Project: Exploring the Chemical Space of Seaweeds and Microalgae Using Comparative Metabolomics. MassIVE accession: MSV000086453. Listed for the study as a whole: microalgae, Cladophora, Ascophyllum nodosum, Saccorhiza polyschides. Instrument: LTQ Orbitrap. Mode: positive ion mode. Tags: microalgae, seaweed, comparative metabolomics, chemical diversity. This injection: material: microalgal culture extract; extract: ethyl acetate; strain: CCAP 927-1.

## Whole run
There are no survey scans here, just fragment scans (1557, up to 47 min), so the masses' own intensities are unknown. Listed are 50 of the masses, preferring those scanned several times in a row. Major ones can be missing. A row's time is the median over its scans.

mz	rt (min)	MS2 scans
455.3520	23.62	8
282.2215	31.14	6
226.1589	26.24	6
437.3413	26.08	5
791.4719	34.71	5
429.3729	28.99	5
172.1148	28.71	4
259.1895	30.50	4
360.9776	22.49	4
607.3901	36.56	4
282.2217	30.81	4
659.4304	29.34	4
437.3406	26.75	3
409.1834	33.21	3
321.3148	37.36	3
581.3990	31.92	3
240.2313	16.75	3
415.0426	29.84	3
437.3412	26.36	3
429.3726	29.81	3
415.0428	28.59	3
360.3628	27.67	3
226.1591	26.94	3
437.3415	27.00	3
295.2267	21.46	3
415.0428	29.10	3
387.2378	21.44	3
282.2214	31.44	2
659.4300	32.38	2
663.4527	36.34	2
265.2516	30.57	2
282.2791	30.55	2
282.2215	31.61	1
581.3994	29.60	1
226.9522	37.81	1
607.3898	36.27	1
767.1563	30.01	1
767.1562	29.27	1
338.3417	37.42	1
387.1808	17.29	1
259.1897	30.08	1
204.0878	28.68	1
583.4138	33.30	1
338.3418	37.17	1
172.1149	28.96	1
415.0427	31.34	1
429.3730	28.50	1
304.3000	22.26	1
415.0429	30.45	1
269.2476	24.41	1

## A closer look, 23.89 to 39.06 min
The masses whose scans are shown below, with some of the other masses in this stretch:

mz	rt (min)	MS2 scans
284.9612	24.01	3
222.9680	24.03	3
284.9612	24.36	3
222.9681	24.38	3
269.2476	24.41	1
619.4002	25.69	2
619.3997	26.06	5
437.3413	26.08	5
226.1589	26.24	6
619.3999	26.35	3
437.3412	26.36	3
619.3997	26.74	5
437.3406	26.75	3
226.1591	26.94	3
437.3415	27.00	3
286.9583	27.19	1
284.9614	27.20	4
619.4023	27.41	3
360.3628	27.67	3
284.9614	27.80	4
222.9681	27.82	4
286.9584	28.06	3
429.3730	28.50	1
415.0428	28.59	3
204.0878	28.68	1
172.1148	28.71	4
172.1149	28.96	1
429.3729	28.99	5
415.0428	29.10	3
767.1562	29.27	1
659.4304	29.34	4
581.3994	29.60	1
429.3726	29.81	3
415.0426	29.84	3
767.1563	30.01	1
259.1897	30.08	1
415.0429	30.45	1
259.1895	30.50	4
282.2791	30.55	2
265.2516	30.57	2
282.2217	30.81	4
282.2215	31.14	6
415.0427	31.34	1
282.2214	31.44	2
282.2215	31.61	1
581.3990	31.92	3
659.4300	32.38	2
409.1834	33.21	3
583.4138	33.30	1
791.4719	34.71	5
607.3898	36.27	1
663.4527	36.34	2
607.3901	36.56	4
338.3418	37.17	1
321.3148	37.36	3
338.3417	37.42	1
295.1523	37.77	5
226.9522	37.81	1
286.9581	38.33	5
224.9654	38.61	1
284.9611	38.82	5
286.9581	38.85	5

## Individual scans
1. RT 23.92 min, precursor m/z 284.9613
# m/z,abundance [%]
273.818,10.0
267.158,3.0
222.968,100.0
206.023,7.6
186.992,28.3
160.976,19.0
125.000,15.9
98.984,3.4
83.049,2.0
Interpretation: Putatively Tris(2-chloroethyl) phosphate (C6H12Cl3O4P, [M+H]+): O=P(OCCCl)(OCCCl)OCCCl

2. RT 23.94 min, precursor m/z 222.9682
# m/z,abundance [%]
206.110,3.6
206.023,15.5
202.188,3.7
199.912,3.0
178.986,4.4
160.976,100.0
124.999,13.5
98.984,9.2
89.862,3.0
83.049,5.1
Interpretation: Ion formula C4H10Cl2O4P+; adduct and structure open. May be an in-source fragment. Estimated probability 0.95.

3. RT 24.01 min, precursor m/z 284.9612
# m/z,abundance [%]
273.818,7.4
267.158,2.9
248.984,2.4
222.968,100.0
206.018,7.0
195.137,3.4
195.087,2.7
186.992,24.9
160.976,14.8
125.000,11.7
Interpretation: Tentatively Tris(2-chloroethyl) phosphate, O=P(OCCCl)(OCCCl)OCCCl (C6H12Cl3O4P, [M+H]+). Estimated probability 0.58.
Fragment ions: m/z 222.968 C4H10Cl2O4P+ loss of C2H3Cl
Structure candidates for C6H12Cl3O4P [M+H]+, most likely first: 0.58 Tris(2-chloroethyl) phosphate, O=P(OCCCl)(OCCCl)OCCCl; 0.42 not listed

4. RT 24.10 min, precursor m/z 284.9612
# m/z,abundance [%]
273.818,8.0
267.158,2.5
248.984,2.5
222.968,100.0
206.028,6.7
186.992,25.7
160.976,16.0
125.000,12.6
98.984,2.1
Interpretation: Tentatively Tris(2-chloroethyl) phosphate, O=P(OCCCl)(OCCCl)OCCCl (C6H12Cl3O4P, [M+H]+). Estimated probability 0.58.
Structure candidates for C6H12Cl3O4P [M+H]+, most likely first: 0.58 Tris(2-chloroethyl) phosphate, O=P(OCCCl)(OCCCl)OCCCl; 0.42 not listed

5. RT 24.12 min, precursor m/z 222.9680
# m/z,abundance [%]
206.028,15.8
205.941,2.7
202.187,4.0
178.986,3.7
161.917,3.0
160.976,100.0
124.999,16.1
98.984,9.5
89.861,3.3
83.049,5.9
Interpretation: Ion formula C4H10Cl2O4P+; adduct and structure open. May be an in-source fragment. Estimated probability 0.95.

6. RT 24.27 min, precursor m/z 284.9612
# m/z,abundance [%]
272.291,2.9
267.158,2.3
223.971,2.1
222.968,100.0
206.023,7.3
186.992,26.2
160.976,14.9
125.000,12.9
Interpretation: Level 2: Tris(2-chloroethyl) phosphate | C6H12Cl3O4P | [M+H]+ | O=P(OCCCl)(OCCCl)OCCCl

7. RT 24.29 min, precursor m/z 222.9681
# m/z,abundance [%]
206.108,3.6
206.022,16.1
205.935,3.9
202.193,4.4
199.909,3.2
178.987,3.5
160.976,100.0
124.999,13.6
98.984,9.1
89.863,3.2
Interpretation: Ion formula C4H10Cl2O4P+; adduct and structure open. May be an in-source fragment. Estimated probability 0.95.

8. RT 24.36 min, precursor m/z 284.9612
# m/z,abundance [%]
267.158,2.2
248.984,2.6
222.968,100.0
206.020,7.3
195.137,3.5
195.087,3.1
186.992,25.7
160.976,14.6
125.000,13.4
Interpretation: Level 2: Tris(2-chloroethyl) phosphate | C6H12Cl3O4P | [M+H]+ | O=P(OCCCl)(OCCCl)OCCCl.
Fragment ions: m/z 248.984 C6H12Cl2O4P+ loss of HCl

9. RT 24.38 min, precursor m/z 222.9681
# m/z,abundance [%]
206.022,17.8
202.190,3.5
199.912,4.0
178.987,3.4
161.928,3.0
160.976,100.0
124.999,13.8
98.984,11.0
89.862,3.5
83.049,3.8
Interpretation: Ion formula C4H10Cl2O4P+; adduct and structure open. May be an in-source fragment. Estimated probability 0.95.

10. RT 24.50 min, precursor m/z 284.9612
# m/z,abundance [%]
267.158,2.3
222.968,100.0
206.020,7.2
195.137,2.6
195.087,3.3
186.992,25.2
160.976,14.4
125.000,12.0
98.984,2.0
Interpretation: C6H12Cl3O4P, seen as [M+H]+. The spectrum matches Tris(2-chloroethyl) phosphate, O=P(OCCCl)(OCCCl)OCCCl (MSI level 2).

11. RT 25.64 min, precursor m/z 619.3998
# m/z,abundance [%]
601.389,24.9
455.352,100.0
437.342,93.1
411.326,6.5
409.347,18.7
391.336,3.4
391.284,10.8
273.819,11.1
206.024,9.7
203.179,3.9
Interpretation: Ion C39H55O6+, likely [M+H]+ of C39H54O6; structure open. Estimated probability 0.89.
Fragment ions: m/z 601.389 C39H53O5+ loss of H2O; m/z 455.352 C30H47O3+; m/z 437.342 C30H45O2+; m/z 411.326 C28H43O2+; m/z 409.347 C29H45O+; m/z 391.284 C24H39O4+
Structure candidates for C39H54O6 [M+H]+, most likely first: 0.16 CC1CCC2(C(=O)O)CCC3(C)C(=CCC4C5(C)CC(O)C(OC(=O)C=Cc6ccc(O)cc6)C(C)(C)C5CCC43C)C2C1C; 0.10 3-O-cis-Coumaroylmaslinic acid, CC1(C)CCC2(C(=O)O)CCC3(C)C(=CCC4C5(C)CC(O)C(OC(=O)C=Cc6ccc(O)cc6)C(C)(C)C5CCC43C)C2C1; 0.05 coumaroylhederagenin, CC1(C)CCC2(C(=O)O)CCC3(C)C(=CCC4C5(C)CCC(O)C(C)(COC(=O)C=Cc6ccc(O)cc6)C5CCC43C)C2C1; 0.69 not listed

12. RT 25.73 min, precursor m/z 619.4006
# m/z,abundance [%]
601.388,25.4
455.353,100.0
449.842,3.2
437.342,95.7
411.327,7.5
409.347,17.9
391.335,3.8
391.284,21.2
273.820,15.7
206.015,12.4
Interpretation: Ion C39H55O6+, likely [M+H]+ of C39H54O6; structure open. Estimated probability 0.88. Likely class: Prenol lipids.
Fragment ions: m/z 601.388 C39H53O5+ loss of H2O; m/z 455.353 C30H47O3+; m/z 437.342 C30H45O2+; m/z 411.327 C28H43O2+; m/z 409.347 C29H45O+; m/z 391.284 C24H39O4+
Structure candidates for C39H54O6 [M+H]+, most likely first: 0.16 CC1CCC2(C(=O)O)CCC3(C)C(=CCC4C5(C)CC(O)C(OC(=O)C=Cc6ccc(O)cc6)C(C)(C)C5CCC43C)C2C1C; 0.10 3-O-cis-Coumaroylmaslinic acid, CC1(C)CCC2(C(=O)O)CCC3(C)C(=CCC4C5(C)CC(O)C(OC(=O)C=Cc6ccc(O)cc6)C(C)(C)C5CCC43C)C2C1; 0.05 coumaroylhederagenin, CC1(C)CCC2(C(=O)O)CCC3(C)C(=CCC4C5(C)CCC(O)C(C)(COC(=O)C=Cc6ccc(O)cc6)C5CCC43C)C2C1; 0.69 not listed

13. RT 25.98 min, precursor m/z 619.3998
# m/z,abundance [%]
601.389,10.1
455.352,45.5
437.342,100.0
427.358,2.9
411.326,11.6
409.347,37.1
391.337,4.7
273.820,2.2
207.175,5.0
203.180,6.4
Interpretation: Ion C39H55O6+, likely [M+H]+ of C39H54O6; structure open. Estimated probability 0.92.
Fragment ions: m/z 601.389 C39H53O5+ loss of H2O; m/z 455.352 C30H47O3+; m/z 437.342 C30H45O2+; m/z 411.326 C28H43O2+; m/z 409.347 C29H45O+; m/z 391.337 C29H43+; m/z 207.175 C14H23O+; m/z 203.180 C15H23+
Structure candidates for C39H54O6 [M+H]+, most likely first: 0.16 CC1CCC2(C(=O)O)CCC3(C)C(=CCC4C5(C)CC(O)C(OC(=O)C=Cc6ccc(O)cc6)C(C)(C)C5CCC43C)C2C1C; 0.10 3-O-cis-Coumaroylmaslinic acid, CC1(C)CCC2(C(=O)O)CCC3(C)C(=CCC4C5(C)CC(O)C(OC(=O)C=Cc6ccc(O)cc6)C(C)(C)C5CCC43C)C2C1; 0.05 coumaroylhederagenin, CC1(C)CCC2(C(=O)O)CCC3(C)C(=CCC4C5(C)CCC(O)C(C)(COC(=O)C=Cc6ccc(O)cc6)C5CCC43C)C2C1; 0.69 not listed

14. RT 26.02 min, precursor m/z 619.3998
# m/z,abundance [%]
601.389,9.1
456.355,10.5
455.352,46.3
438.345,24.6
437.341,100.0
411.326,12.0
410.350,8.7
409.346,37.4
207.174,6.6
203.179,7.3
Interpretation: Ion C39H55O6+, likely [M+H]+ of C39H54O6; structure open. Estimated probability 0.91. Likely class: Prenol lipids.
Fragment ions: m/z 601.389 C39H53O5+ loss of H2O; m/z 455.352 C30H47O3+; m/z 437.341 C30H45O2+; m/z 411.326 C28H43O2+; m/z 409.346 C29H45O+; m/z 207.174 C14H23O+; m/z 203.179 C15H23+
Structure candidates for C39H54O6 [M+H]+, most likely first: 0.16 CC1CCC2(C(=O)O)CCC3(C)C(=CCC4C5(C)CC(O)C(OC(=O)C=Cc6ccc(O)cc6)C(C)(C)C5CCC43C)C2C1C; 0.10 3-O-cis-Coumaroylmaslinic acid, CC1(C)CCC2(C(=O)O)CCC3(C)C(=CCC4C5(C)CC(O)C(OC(=O)C=Cc6ccc(O)cc6)C(C)(C)C5CCC43C)C2C1; 0.05 coumaroylhederagenin, CC1(C)CCC2(C(=O)O)CCC3(C)C(=CCC4C5(C)CCC(O)C(C)(COC(=O)C=Cc6ccc(O)cc6)C5CCC43C)C2C1; 0.69 not listed

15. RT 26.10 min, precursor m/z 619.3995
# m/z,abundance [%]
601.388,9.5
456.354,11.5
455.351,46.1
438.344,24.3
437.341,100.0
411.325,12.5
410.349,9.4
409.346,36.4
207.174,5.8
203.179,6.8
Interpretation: Ion C39H55O6+, likely [M+H]+ of C39H54O6; structure open. Estimated probability 0.91. Likely class: Prenol lipids.
Fragment ions: m/z 601.388 C39H53O5+ loss of H2O; m/z 455.351 C30H47O3+; m/z 437.341 C30H45O2+; m/z 411.325 C28H43O2+; m/z 409.346 C29H45O+; m/z 207.174 C14H23O+; m/z 203.179 C15H23+
Structure candidates for C39H54O6 [M+H]+, most likely first: 0.16 CC1CCC2(C(=O)O)CCC3(C)C(=CCC4C5(C)CC(O)C(OC(=O)C=Cc6ccc(O)cc6)C(C)(C)C5CCC43C)C2C1C; 0.10 3-O-cis-Coumaroylmaslinic acid, CC1(C)CCC2(C(=O)O)CCC3(C)C(=CCC4C5(C)CC(O)C(OC(=O)C=Cc6ccc(O)cc6)C(C)(C)C5CCC43C)C2C1; 0.05 coumaroylhederagenin, CC1(C)CCC2(C(=O)O)CCC3(C)C(=CCC4C5(C)CCC(O)C(C)(COC(=O)C=Cc6ccc(O)cc6)C5CCC43C)C2C1; 0.69 not listed

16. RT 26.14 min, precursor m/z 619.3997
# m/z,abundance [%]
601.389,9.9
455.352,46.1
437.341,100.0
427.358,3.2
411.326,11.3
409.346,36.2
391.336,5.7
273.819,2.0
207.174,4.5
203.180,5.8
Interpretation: Ion C39H55O6+, likely [M+H]+ of C39H54O6; structure open. Estimated probability 0.92.
Fragment ions: m/z 601.389 C39H53O5+ loss of H2O; m/z 455.352 C30H47O3+; m/z 437.341 C30H45O2+; m/z 411.326 C28H43O2+; m/z 409.346 C29H45O+; m/z 391.336 C29H43+; m/z 207.174 C14H23O+; m/z 203.180 C15H23+
Structure candidates for C39H54O6 [M+H]+, most likely first: 0.16 CC1CCC2(C(=O)O)CCC3(C)C(=CCC4C5(C)CC(O)C(OC(=O)C=Cc6ccc(O)cc6)C(C)(C)C5CCC43C)C2C1C; 0.10 3-O-cis-Coumaroylmaslinic acid, CC1(C)CCC2(C(=O)O)CCC3(C)C(=CCC4C5(C)CC(O)C(OC(=O)C=Cc6ccc(O)cc6)C(C)(C)C5CCC43C)C2C1; 0.05 coumaroylhederagenin, CC1(C)CCC2(C(=O)O)CCC3(C)C(=CCC4C5(C)CCC(O)C(C)(COC(=O)C=Cc6ccc(O)cc6)C5CCC43C)C2C1; 0.69 not listed

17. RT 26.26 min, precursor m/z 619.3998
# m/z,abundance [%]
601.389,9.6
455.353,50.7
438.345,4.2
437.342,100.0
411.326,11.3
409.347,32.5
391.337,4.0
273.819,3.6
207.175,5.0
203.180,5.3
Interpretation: Ion C39H55O6+, likely [M+H]+ of C39H54O6; structure open. Estimated probability 0.92.
Fragment ions: m/z 601.389 C39H53O5+ loss of H2O; m/z 455.353 C30H47O3+; m/z 437.342 C30H45O2+; m/z 411.326 C28H43O2+; m/z 409.347 C29H45O+; m/z 207.175 C14H23O+; m/z 203.180 C15H23+
Structure candidates for C39H54O6 [M+H]+, most likely first: 0.16 CC1CCC2(C(=O)O)CCC3(C)C(=CCC4C5(C)CC(O)C(OC(=O)C=Cc6ccc(O)cc6)C(C)(C)C5CCC43C)C2C1C; 0.10 3-O-cis-Coumaroylmaslinic acid, CC1(C)CCC2(C(=O)O)CCC3(C)C(=CCC4C5(C)CC(O)C(OC(=O)C=Cc6ccc(O)cc6)C(C)(C)C5CCC43C)C2C1; 0.05 coumaroylhederagenin, CC1(C)CCC2(C(=O)O)CCC3(C)C(=CCC4C5(C)CCC(O)C(C)(COC(=O)C=Cc6ccc(O)cc6)C5CCC43C)C2C1; 0.69 not listed

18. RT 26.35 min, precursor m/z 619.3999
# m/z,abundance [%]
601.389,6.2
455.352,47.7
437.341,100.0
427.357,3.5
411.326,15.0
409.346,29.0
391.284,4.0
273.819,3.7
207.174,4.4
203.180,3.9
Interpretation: Ion C39H55O6+, likely [M+H]+ of C39H54O6; structure open. Estimated probability 0.92.
Fragment ions: m/z 601.389 C39H53O5+ loss of H2O; m/z 455.352 C30H47O3+; m/z 437.341 C30H45O2+; m/z 411.326 C28H43O2+; m/z 409.346 C29H45O+; m/z 207.174 C14H23O+
Structure candidates for C39H54O6 [M+H]+, most likely first: 0.16 CC1CCC2(C(=O)O)CCC3(C)C(=CCC4C5(C)CC(O)C(OC(=O)C=Cc6ccc(O)cc6)C(C)(C)C5CCC43C)C2C1C; 0.10 3-O-cis-Coumaroylmaslinic acid, CC1(C)CCC2(C(=O)O)CCC3(C)C(=CCC4C5(C)CC(O)C(OC(=O)C=Cc6ccc(O)cc6)C(C)(C)C5CCC43C)C2C1; 0.05 coumaroylhederagenin, CC1(C)CCC2(C(=O)O)CCC3(C)C(=CCC4C5(C)CCC(O)C(C)(COC(=O)C=Cc6ccc(O)cc6)C5CCC43C)C2C1; 0.69 not listed

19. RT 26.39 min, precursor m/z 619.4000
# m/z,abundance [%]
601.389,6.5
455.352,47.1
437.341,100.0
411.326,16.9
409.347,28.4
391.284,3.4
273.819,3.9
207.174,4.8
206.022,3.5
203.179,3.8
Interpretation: Ion C39H55O6+, likely [M+H]+ of C39H54O6; structure open. Estimated probability 0.92. Likely class: Prenol lipids.
Fragment ions: m/z 601.389 C39H53O5+ loss of H2O; m/z 455.352 C30H47O3+; m/z 437.341 C30H45O2+; m/z 411.326 C28H43O2+; m/z 409.347 C29H45O+; m/z 207.174 C14H23O+
Structure candidates for C39H54O6 [M+H]+, most likely first: 0.16 CC1CCC2(C(=O)O)CCC3(C)C(=CCC4C5(C)CC(O)C(OC(=O)C=Cc6ccc(O)cc6)C(C)(C)C5CCC43C)C2C1C; 0.10 3-O-cis-Coumaroylmaslinic acid, CC1(C)CCC2(C(=O)O)CCC3(C)C(=CCC4C5(C)CC(O)C(OC(=O)C=Cc6ccc(O)cc6)C(C)(C)C5CCC43C)C2C1; 0.05 coumaroylhederagenin, CC1(C)CCC2(C(=O)O)CCC3(C)C(=CCC4C5(C)CCC(O)C(C)(COC(=O)C=Cc6ccc(O)cc6)C5CCC43C)C2C1; 0.69 not listed

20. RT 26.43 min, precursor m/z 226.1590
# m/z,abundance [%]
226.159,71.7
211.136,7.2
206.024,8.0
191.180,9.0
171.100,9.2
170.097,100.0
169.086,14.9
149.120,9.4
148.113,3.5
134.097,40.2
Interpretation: Ion formula C16H20N+; adduct and structure open. This scan alone may not settle the call. Estimated probability 0.98.
Fragment ions: m/z 226.159 C16H20N+ (precursor); m/z 170.097 C12H12N+ loss of C4H8; m/z 134.097 C9H12N+ loss of C7H8

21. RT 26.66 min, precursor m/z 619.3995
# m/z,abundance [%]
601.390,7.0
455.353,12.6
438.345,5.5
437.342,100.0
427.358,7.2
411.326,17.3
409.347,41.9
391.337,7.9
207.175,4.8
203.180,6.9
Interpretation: Ion C39H55O6+, likely [M+H]+ of C39H54O6; structure open. Estimated probability 0.92.
Fragment ions: m/z 601.390 C39H53O5+ loss of H2O; m/z 455.353 C30H47O3+; m/z 437.342 C30H45O2+; m/z 427.358 C29H47O2+; m/z 411.326 C28H43O2+; m/z 409.347 C29H45O+; m/z 391.337 C29H43+; m/z 207.175 C14H23O+; m/z 203.180 C15H23+
Structure candidates for C39H54O6 [M+H]+, most likely first: 0.16 CC1CCC2(C(=O)O)CCC3(C)C(=CCC4C5(C)CC(O)C(OC(=O)C=Cc6ccc(O)cc6)C(C)(C)C5CCC43C)C2C1C; 0.10 3-O-cis-Coumaroylmaslinic acid, CC1(C)CCC2(C(=O)O)CCC3(C)C(=CCC4C5(C)CC(O)C(OC(=O)C=Cc6ccc(O)cc6)C(C)(C)C5CCC43C)C2C1; 0.05 coumaroylhederagenin, CC1(C)CCC2(C(=O)O)CCC3(C)C(=CCC4C5(C)CCC(O)C(C)(COC(=O)C=Cc6ccc(O)cc6)C5CCC43C)C2C1; 0.69 not listed

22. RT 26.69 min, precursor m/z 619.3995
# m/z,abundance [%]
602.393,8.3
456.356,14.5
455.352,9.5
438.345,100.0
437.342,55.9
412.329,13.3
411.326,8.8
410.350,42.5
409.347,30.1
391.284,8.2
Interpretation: Ion C39H55O6+, likely [M+H]+ of C39H54O6; structure open.

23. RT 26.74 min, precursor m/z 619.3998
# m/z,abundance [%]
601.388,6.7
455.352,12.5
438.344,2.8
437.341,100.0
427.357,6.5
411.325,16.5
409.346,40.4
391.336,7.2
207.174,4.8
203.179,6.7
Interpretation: Ion C39H55O6+, likely [M+H]+ of C39H54O6; structure open. Estimated probability 0.92.
Fragment ions: m/z 601.388 C39H53O5+ loss of H2O; m/z 455.352 C30H47O3+; m/z 437.341 C30H45O2+; m/z 427.357 C29H47O2+; m/z 411.325 C28H43O2+; m/z 409.346 C29H45O+; m/z 391.336 C29H43+; m/z 207.174 C14H23O+; m/z 203.179 C15H23+
Structure candidates for C39H54O6 [M+H]+, most likely first: 0.16 CC1CCC2(C(=O)O)CCC3(C)C(=CCC4C5(C)CC(O)C(OC(=O)C=Cc6ccc(O)cc6)C(C)(C)C5CCC43C)C2C1C; 0.10 3-O-cis-Coumaroylmaslinic acid, CC1(C)CCC2(C(=O)O)CCC3(C)C(=CCC4C5(C)CC(O)C(OC(=O)C=Cc6ccc(O)cc6)C(C)(C)C5CCC43C)C2C1; 0.05 coumaroylhederagenin, CC1(C)CCC2(C(=O)O)CCC3(C)C(=CCC4C5(C)CCC(O)C(C)(COC(=O)C=Cc6ccc(O)cc6)C5CCC43C)C2C1; 0.69 not listed

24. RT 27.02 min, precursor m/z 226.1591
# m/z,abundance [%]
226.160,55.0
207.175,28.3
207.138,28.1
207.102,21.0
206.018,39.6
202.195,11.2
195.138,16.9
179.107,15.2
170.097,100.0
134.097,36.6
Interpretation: Ion formula C16H20N+; adduct and structure open.

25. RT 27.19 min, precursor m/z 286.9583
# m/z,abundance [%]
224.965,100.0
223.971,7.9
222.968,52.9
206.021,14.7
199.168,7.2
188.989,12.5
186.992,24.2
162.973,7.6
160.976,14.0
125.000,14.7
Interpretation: Ion formula probably C6H13Cl3O4P+. The selected precursor is its M+2 isotope peak.

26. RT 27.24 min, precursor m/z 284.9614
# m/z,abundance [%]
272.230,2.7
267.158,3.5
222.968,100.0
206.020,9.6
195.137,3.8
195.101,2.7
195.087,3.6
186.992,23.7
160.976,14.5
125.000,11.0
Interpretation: Ion formula probably C6H13Cl3O4P+. This spectrum alone may not be enough to confirm it. Estimated probability 0.78.
Structure candidates for C6H12Cl3O4P [M+H]+, most likely first: 0.51 Tris(2-chloroethyl) phosphate, O=P(OCCCl)(OCCCl)OCCCl; 0.49 not listed

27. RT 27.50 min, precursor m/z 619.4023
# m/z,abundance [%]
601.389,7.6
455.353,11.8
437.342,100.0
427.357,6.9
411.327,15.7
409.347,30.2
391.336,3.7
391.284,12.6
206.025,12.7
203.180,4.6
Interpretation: Ion C39H55O6+, likely [M+H]+ of C39H54O6; structure open. Estimated probability 0.89.
Fragment ions: m/z 601.389 C39H53O5+ loss of H2O; m/z 455.353 C30H47O3+; m/z 437.342 C30H45O2+; m/z 427.357 C29H47O2+; m/z 411.327 C28H43O2+; m/z 409.347 C29H45O+; m/z 391.284 C24H39O4+; m/z 203.180 C15H23+
Structure candidates for C39H54O6 [M+H]+, most likely first: 0.16 CC1CCC2(C(=O)O)CCC3(C)C(=CCC4C5(C)CC(O)C(OC(=O)C=Cc6ccc(O)cc6)C(C)(C)C5CCC43C)C2C1C; 0.10 3-O-cis-Coumaroylmaslinic acid, CC1(C)CCC2(C(=O)O)CCC3(C)C(=CCC4C5(C)CC(O)C(OC(=O)C=Cc6ccc(O)cc6)C(C)(C)C5CCC43C)C2C1; 0.05 coumaroylhederagenin, CC1(C)CCC2(C(=O)O)CCC3(C)C(=CCC4C5(C)CCC(O)C(C)(COC(=O)C=Cc6ccc(O)cc6)C5CCC43C)C2C1; 0.69 not listed

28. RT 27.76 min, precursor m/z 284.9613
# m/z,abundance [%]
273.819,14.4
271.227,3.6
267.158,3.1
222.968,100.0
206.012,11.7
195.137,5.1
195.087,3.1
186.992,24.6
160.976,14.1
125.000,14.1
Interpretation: Ion formula probably C6H13Cl3O4P+. This spectrum alone may not be enough to confirm it. Estimated probability 0.79.
Structure candidates for C6H12Cl3O4P [M+H]+, most likely first: 0.51 Tris(2-chloroethyl) phosphate, O=P(OCCCl)(OCCCl)OCCCl; 0.49 not listed

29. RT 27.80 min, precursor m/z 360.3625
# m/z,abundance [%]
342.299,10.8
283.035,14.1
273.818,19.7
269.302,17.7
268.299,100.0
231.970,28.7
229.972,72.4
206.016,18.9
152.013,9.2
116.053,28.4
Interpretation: Likely Cetalkonium, CCCCCCCCCCCCCCCC[N+](C)(C)Cc1ccccc1 or a close isomer (C25H46N, [M]+). Some main peaks are unassigned, so the spectrum may be mixed.

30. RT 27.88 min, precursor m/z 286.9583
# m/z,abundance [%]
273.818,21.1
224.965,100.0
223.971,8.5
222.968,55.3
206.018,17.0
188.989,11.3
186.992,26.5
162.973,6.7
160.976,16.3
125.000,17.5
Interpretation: Ion formula probably C6H13Cl3O4P+. The selected precursor is its M+2 isotope peak.

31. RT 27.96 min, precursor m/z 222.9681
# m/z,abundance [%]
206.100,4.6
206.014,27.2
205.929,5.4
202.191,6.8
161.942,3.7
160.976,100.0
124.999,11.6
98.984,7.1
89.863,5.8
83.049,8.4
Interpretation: Tentatively Bis(2-chloroethyl) phosphate, O=P(O)(OCCCl)OCCCl (C4H9Cl2O4P, [M+H]+). Estimated probability 0.62. Likely class: Organic phosphoric acids and derivatives. This scan alone may not settle the call.
Structure candidates for C4H9Cl2O4P [M+H]+, most likely first: 0.62 Bis(2-chloroethyl) phosphate, O=P(O)(OCCCl)OCCCl; 0.38 not listed

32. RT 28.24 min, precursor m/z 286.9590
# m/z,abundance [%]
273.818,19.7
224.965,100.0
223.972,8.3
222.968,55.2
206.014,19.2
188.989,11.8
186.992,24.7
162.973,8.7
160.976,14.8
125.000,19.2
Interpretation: Reads as inorganic or metal-containing ion. Estimated probability 0.80.

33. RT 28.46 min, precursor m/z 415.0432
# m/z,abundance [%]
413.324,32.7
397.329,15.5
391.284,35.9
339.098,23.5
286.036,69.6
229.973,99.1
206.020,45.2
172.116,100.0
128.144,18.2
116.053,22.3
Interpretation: Low-mass fragments fit 128.144 C8H18N+.

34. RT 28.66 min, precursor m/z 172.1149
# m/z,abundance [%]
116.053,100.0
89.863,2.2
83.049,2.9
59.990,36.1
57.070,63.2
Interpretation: Ion C9H18NS+, likely [M+H]+ of C9H17NS; structure open. Estimated probability 0.79.
Fragment ions: m/z 116.053 C5H10NS+ loss of C4H8; m/z 59.990 CH2NS+; m/z 57.070 C4H9+
Structure candidates for C9H17NS [M+H]+, most likely first: 0.13 CC1=NC(CC(C)C)SC1C; 0.87 not listed

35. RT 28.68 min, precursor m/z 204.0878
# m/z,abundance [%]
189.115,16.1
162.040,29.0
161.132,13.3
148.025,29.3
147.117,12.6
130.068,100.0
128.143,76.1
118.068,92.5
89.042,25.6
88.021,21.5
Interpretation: Ion formula probably C9H18NS2+. This spectrum alone may not be enough to confirm it. Estimated probability 0.79.
Fragment ions: m/z 162.040 C6H12NS2+ loss of C3H6; m/z 148.025 C5H10NS2+ loss of C4H8; m/z 130.068 C6H12NS+ loss of C3H6S; m/z 128.143 C8H18N+ loss of CS2; m/z 118.068 C5H12NS+ loss of C4H6S; m/z 89.042 C4H9S+; m/z 88.021 C3H6NS+

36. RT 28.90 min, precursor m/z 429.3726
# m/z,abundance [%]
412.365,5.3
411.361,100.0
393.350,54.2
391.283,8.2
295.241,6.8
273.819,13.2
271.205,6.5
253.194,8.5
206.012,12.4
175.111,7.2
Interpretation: Ion C29H49O2+, likely [M+H]+ of C29H48O2; structure open.

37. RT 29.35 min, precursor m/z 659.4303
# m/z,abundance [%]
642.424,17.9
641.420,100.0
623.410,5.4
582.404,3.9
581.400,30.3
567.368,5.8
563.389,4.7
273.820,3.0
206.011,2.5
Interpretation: Tentatively Fucoxanthin, CC(=O)OC1CC(C)(C)C(=C=CC(C)=CC=CC(C)=CC=CC=C(C)C=CC=C(C)C(=O)CC23OC2(C)CC(O)CC3(C)C)C(C)(O)C1 (C42H58O6, [M+H]+). Estimated probability 0.69.
Fragment ions: m/z 641.420 C42H57O5+ loss of H2O; m/z 623.410 C42H55O4+ loss of 2 H2O; m/z 581.400 C40H53O3+ loss of C2H6O3; m/z 567.368 C35H51O6+ loss of C7H8; m/z 563.389 C40H51O2+
Structure candidates for C42H58O6 [M+H]+, most likely first: 0.69 Fucoxanthin, CC(=O)OC1CC(C)(C)C(=C=CC(C)=CC=CC(C)=CC=CC=C(C)C=CC=C(C)C(=O)CC23OC2(C)CC(O)CC3(C)C)C(C)(O)C1; 0.04 CC(=O)OC1CC(O)C(=C=C(C)C(C)=CC=CC(C)=CC=CC=C(C)C=CC=C(C)C(=O)CC23OC2(C)CC(O)CC3(C)C)C(C)(C)C1; 0.03 CC(=O)OC1CC(C)(C)C(=CCC(C)=CC=CC(C)=CC=CC=C(C)C=CC=C(C)C(=O)CC23OC2(C)CC(O)CC32CC2)C(C)(O)C1; 0.24 not listed

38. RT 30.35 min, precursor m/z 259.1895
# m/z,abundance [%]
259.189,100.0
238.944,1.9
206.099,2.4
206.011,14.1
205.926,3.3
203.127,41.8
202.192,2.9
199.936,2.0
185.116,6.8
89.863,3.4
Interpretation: Ion C14H27O4+, likely [M+H]+ of C14H26O4; structure open. This scan alone may not settle the call. Estimated probability 0.74.
Fragment ions: m/z 259.189 C14H27O4+ (precursor); m/z 203.127 C10H19O4+ loss of C4H8; m/z 185.116 C10H17O3+ loss of C4H10O
Structure candidates for C14H26O4 [M+H]+, most likely first: 0.07 dibutyladipate, CCCCOC(=O)CCCCC(=O)OCCCC; 0.03 Diisobutyl adipate, CC(C)COC(=O)CCCCC(=O)OCC(C)C; 0.03 10-butoxy-10-oxodecanoic acid, CCCCOC(=O)CCCCCCCCC(=O)O (in silico); 0.87 not listed

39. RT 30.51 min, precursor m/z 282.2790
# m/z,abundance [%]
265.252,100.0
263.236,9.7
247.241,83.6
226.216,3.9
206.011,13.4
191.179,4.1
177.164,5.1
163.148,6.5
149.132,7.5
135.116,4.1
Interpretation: Ion formula C18H36NO+; adduct and structure open.

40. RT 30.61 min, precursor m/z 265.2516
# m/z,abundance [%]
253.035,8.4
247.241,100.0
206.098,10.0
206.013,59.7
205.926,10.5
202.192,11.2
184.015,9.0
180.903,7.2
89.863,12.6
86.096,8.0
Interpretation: Losses from the precursor: H2O to 247.241.

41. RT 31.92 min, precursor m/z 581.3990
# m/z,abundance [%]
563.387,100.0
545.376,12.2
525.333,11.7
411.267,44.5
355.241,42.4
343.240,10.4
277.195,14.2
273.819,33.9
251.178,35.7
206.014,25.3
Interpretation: Ion C40H53O3+, likely [M+H]+ of C40H52O3; structure open. Estimated probability 0.75.
Fragment ions: m/z 563.387 C40H51O2+ loss of H2O; m/z 411.267 C30H35O+; m/z 277.195 C21H25+; m/z 251.178 C19H23+

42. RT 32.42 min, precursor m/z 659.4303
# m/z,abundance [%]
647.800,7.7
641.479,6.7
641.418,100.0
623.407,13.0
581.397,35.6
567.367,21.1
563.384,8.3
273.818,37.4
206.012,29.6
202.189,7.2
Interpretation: Ion formula probably C42H59O6+.

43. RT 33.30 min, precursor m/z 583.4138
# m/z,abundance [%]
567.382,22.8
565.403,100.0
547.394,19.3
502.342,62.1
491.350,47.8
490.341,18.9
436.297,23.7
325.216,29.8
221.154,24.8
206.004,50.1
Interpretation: Candidate ion formulas, none certain: C32H59N2O5S+, score 0.17. Losses from the precursor: H2O to 565.403.

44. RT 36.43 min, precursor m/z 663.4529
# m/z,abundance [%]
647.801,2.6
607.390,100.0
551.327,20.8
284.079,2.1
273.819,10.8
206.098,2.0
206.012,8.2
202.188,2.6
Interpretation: Likely Tris(2,4-di-tert-butylphenyl)phosphate, CC(C)(C)c1ccc(OP(=O)(Oc2ccc(C(C)(C)C)cc2C(C)(C)C)Oc2ccc(C(C)(C)C)cc2C(C)(C)C)c(C(C)(C)C)c1 (C42H63O4P, [M+H]+). Estimated probability 0.82. Likely class: Organic phosphoric acids and derivatives. This scan alone may not settle the call.
Fragment ions: m/z 607.390 C38H56O4P+ loss of C4H8; m/z 551.327 C34H48O4P+
Structure candidates for C42H63O4P [M+H]+, most likely first: 0.82 Tris(2,4-di-tert-butylphenyl)phosphate, CC(C)(C)c1ccc(OP(=O)(Oc2ccc(C(C)(C)C)cc2C(C)(C)C)Oc2ccc(C(C)(C)C)cc2C(C)(C)C)c(C(C)(C)C)c1; 0.18 not listed

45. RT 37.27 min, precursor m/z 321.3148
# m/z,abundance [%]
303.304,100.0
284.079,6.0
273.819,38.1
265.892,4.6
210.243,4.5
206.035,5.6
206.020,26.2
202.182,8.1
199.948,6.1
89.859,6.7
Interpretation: Ion formula probably C22H41O+. This ion alone may not settle the call. Estimated probability 0.71.
Fragment ions: m/z 303.304 C22H39+ loss of H2O

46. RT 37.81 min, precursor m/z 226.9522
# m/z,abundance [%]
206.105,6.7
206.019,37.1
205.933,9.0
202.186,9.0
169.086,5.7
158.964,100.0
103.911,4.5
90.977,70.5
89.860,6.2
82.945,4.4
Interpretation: Reads as salt cluster ion. Estimated probability 0.65.

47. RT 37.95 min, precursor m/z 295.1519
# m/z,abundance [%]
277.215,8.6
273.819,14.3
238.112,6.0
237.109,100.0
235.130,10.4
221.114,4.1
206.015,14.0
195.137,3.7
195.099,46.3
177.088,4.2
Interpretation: Losses from the precursor: C2H4O2 to 235.130.

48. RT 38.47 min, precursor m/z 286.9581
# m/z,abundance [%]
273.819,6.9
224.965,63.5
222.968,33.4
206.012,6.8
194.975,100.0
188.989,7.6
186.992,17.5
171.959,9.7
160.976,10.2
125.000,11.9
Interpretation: Reads as inorganic or metal-containing ion. Estimated probability 0.80.

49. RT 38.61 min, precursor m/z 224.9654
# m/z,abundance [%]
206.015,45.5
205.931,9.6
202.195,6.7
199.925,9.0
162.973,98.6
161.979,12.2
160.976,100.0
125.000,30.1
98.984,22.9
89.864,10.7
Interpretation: Reads as inorganic or metal-containing ion. Estimated probability 0.80.

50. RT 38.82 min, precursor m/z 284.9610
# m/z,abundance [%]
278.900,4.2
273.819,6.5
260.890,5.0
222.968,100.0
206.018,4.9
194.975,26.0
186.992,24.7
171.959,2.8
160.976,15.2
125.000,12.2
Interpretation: Tentatively Tris(2-chloroethyl) phosphate, O=P(OCCCl)(OCCCl)OCCCl or a related isomer (C6H12Cl3O4P, [M+H]+). Estimated probability 0.54.
Fragment ions: m/z 194.975 C3H10Cl2O3P+ loss of C3H3ClO
Structure candidates for C6H12Cl3O4P [M+H]+, most likely first: 0.42 Tris(2-chloroethyl) phosphate, O=P(OCCCl)(OCCCl)OCCCl; 0.58 not listed

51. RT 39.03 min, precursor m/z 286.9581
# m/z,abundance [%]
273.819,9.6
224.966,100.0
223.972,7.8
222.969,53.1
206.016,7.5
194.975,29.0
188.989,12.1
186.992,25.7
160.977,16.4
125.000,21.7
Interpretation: Ion formula probably C6H13Cl3O4P+. The selected precursor is its M+2 isotope peak.

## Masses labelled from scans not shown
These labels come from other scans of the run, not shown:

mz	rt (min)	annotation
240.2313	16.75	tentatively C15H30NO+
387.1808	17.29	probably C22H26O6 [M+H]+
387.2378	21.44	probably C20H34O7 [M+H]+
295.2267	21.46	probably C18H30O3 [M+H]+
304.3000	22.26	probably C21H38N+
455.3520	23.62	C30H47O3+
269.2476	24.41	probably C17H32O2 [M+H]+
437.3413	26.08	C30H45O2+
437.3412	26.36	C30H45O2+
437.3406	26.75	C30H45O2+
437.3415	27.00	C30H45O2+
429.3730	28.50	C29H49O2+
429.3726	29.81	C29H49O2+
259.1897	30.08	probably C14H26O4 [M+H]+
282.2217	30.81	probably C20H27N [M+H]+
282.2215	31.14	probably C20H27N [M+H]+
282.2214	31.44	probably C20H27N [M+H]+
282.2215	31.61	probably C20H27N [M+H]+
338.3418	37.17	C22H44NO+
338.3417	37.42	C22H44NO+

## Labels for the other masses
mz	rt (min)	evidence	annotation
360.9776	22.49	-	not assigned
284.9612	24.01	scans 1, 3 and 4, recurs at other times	putatively Tris(2-chloroethyl) phosphate, C6H12Cl3O4P [M+H]+, usually a lab contaminant (perhaps background, or a peak's tail)
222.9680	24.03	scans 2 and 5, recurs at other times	probably C4H10Cl2O4P+ (perhaps background, or a peak's tail)
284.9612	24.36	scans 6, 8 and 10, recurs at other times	putatively Tris(2-chloroethyl) phosphate, C6H12Cl3O4P [M+H]+, usually a lab contaminant (perhaps background, or a peak's tail)
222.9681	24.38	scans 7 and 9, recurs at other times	probably C4H10Cl2O4P+ (perhaps background, or a peak's tail)
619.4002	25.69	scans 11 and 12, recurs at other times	probably C39H54O6 [M+H]+ (perhaps background, or a peak's tail)
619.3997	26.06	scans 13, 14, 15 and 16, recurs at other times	probably C39H54O6 [M+H]+ (perhaps background, or a peak's tail)
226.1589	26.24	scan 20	probably C16H20N+
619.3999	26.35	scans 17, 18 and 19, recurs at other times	probably C39H54O6 [M+H]+ (perhaps background, or a peak's tail)
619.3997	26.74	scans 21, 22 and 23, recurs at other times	probably C39H54O6 [M+H]+ (perhaps background, or a peak's tail)
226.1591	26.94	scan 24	probably C16H20N+
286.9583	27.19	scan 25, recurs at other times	perhaps an isotope peak of C6H13Cl3O4P+ (perhaps background, or a peak's tail)
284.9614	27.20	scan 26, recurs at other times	tentatively C6H13Cl3O4P+ (perhaps background, or a peak's tail)
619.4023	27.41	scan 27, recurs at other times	probably C39H54O6 [M+H]+ (perhaps background, or a peak's tail)
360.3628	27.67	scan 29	likely Cetalkonium or an isomer, C25H46N [M]+ (the spectrum may be mixed), usually a lab contaminant
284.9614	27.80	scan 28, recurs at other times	tentatively C6H13Cl3O4P+ (perhaps background, or a peak's tail)
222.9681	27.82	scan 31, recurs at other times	tentatively Bis(2-chloroethyl) phosphate, C4H9Cl2O4P [M+H]+, usually a lab contaminant (perhaps background, or a peak's tail)
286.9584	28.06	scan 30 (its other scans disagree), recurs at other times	perhaps an isotope peak of C6H13Cl3O4P+ (perhaps background, or a peak's tail)
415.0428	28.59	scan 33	not assigned
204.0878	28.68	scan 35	tentatively C9H18NS2+
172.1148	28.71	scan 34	probably C9H17NS [M+H]+
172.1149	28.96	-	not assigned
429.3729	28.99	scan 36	probably C29H48O2 [M+H]+
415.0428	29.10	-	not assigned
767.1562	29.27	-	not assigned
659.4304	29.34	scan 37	tentatively Fucoxanthin, C42H58O6 [M+H]+
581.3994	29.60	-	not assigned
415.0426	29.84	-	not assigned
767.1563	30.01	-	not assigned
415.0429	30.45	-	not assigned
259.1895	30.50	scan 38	probably C14H26O4 [M+H]+
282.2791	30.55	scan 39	probably C18H36NO+
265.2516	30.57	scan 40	not assigned
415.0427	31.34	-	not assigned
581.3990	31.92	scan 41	probably C40H52O3 [M+H]+
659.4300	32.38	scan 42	tentatively C42H59O6+
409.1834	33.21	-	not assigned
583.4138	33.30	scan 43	not assigned
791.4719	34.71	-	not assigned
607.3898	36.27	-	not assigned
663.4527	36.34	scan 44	likely Tris(2,4-di-tert-butylphenyl)phosphate, C42H63O4P [M+H]+, usually a lab contaminant
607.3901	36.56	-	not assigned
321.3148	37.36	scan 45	tentatively C22H41O+
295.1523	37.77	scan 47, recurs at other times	not assigned (perhaps background, or a peak's tail)
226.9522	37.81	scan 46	probably a salt cluster ion
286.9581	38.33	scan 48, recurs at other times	probably an inorganic or metal-containing ion (perhaps background, or a peak's tail)
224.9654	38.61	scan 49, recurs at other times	probably an inorganic or metal-containing ion (perhaps background, or a peak's tail)
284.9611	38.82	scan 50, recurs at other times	tentatively Tris(2-chloroethyl) phosphate or an isomer, C6H12Cl3O4P [M+H]+, usually a lab contaminant (perhaps background, or a peak's tail)
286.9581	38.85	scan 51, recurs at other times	perhaps an isotope peak of C6H13Cl3O4P+ (perhaps background, or a peak's tail)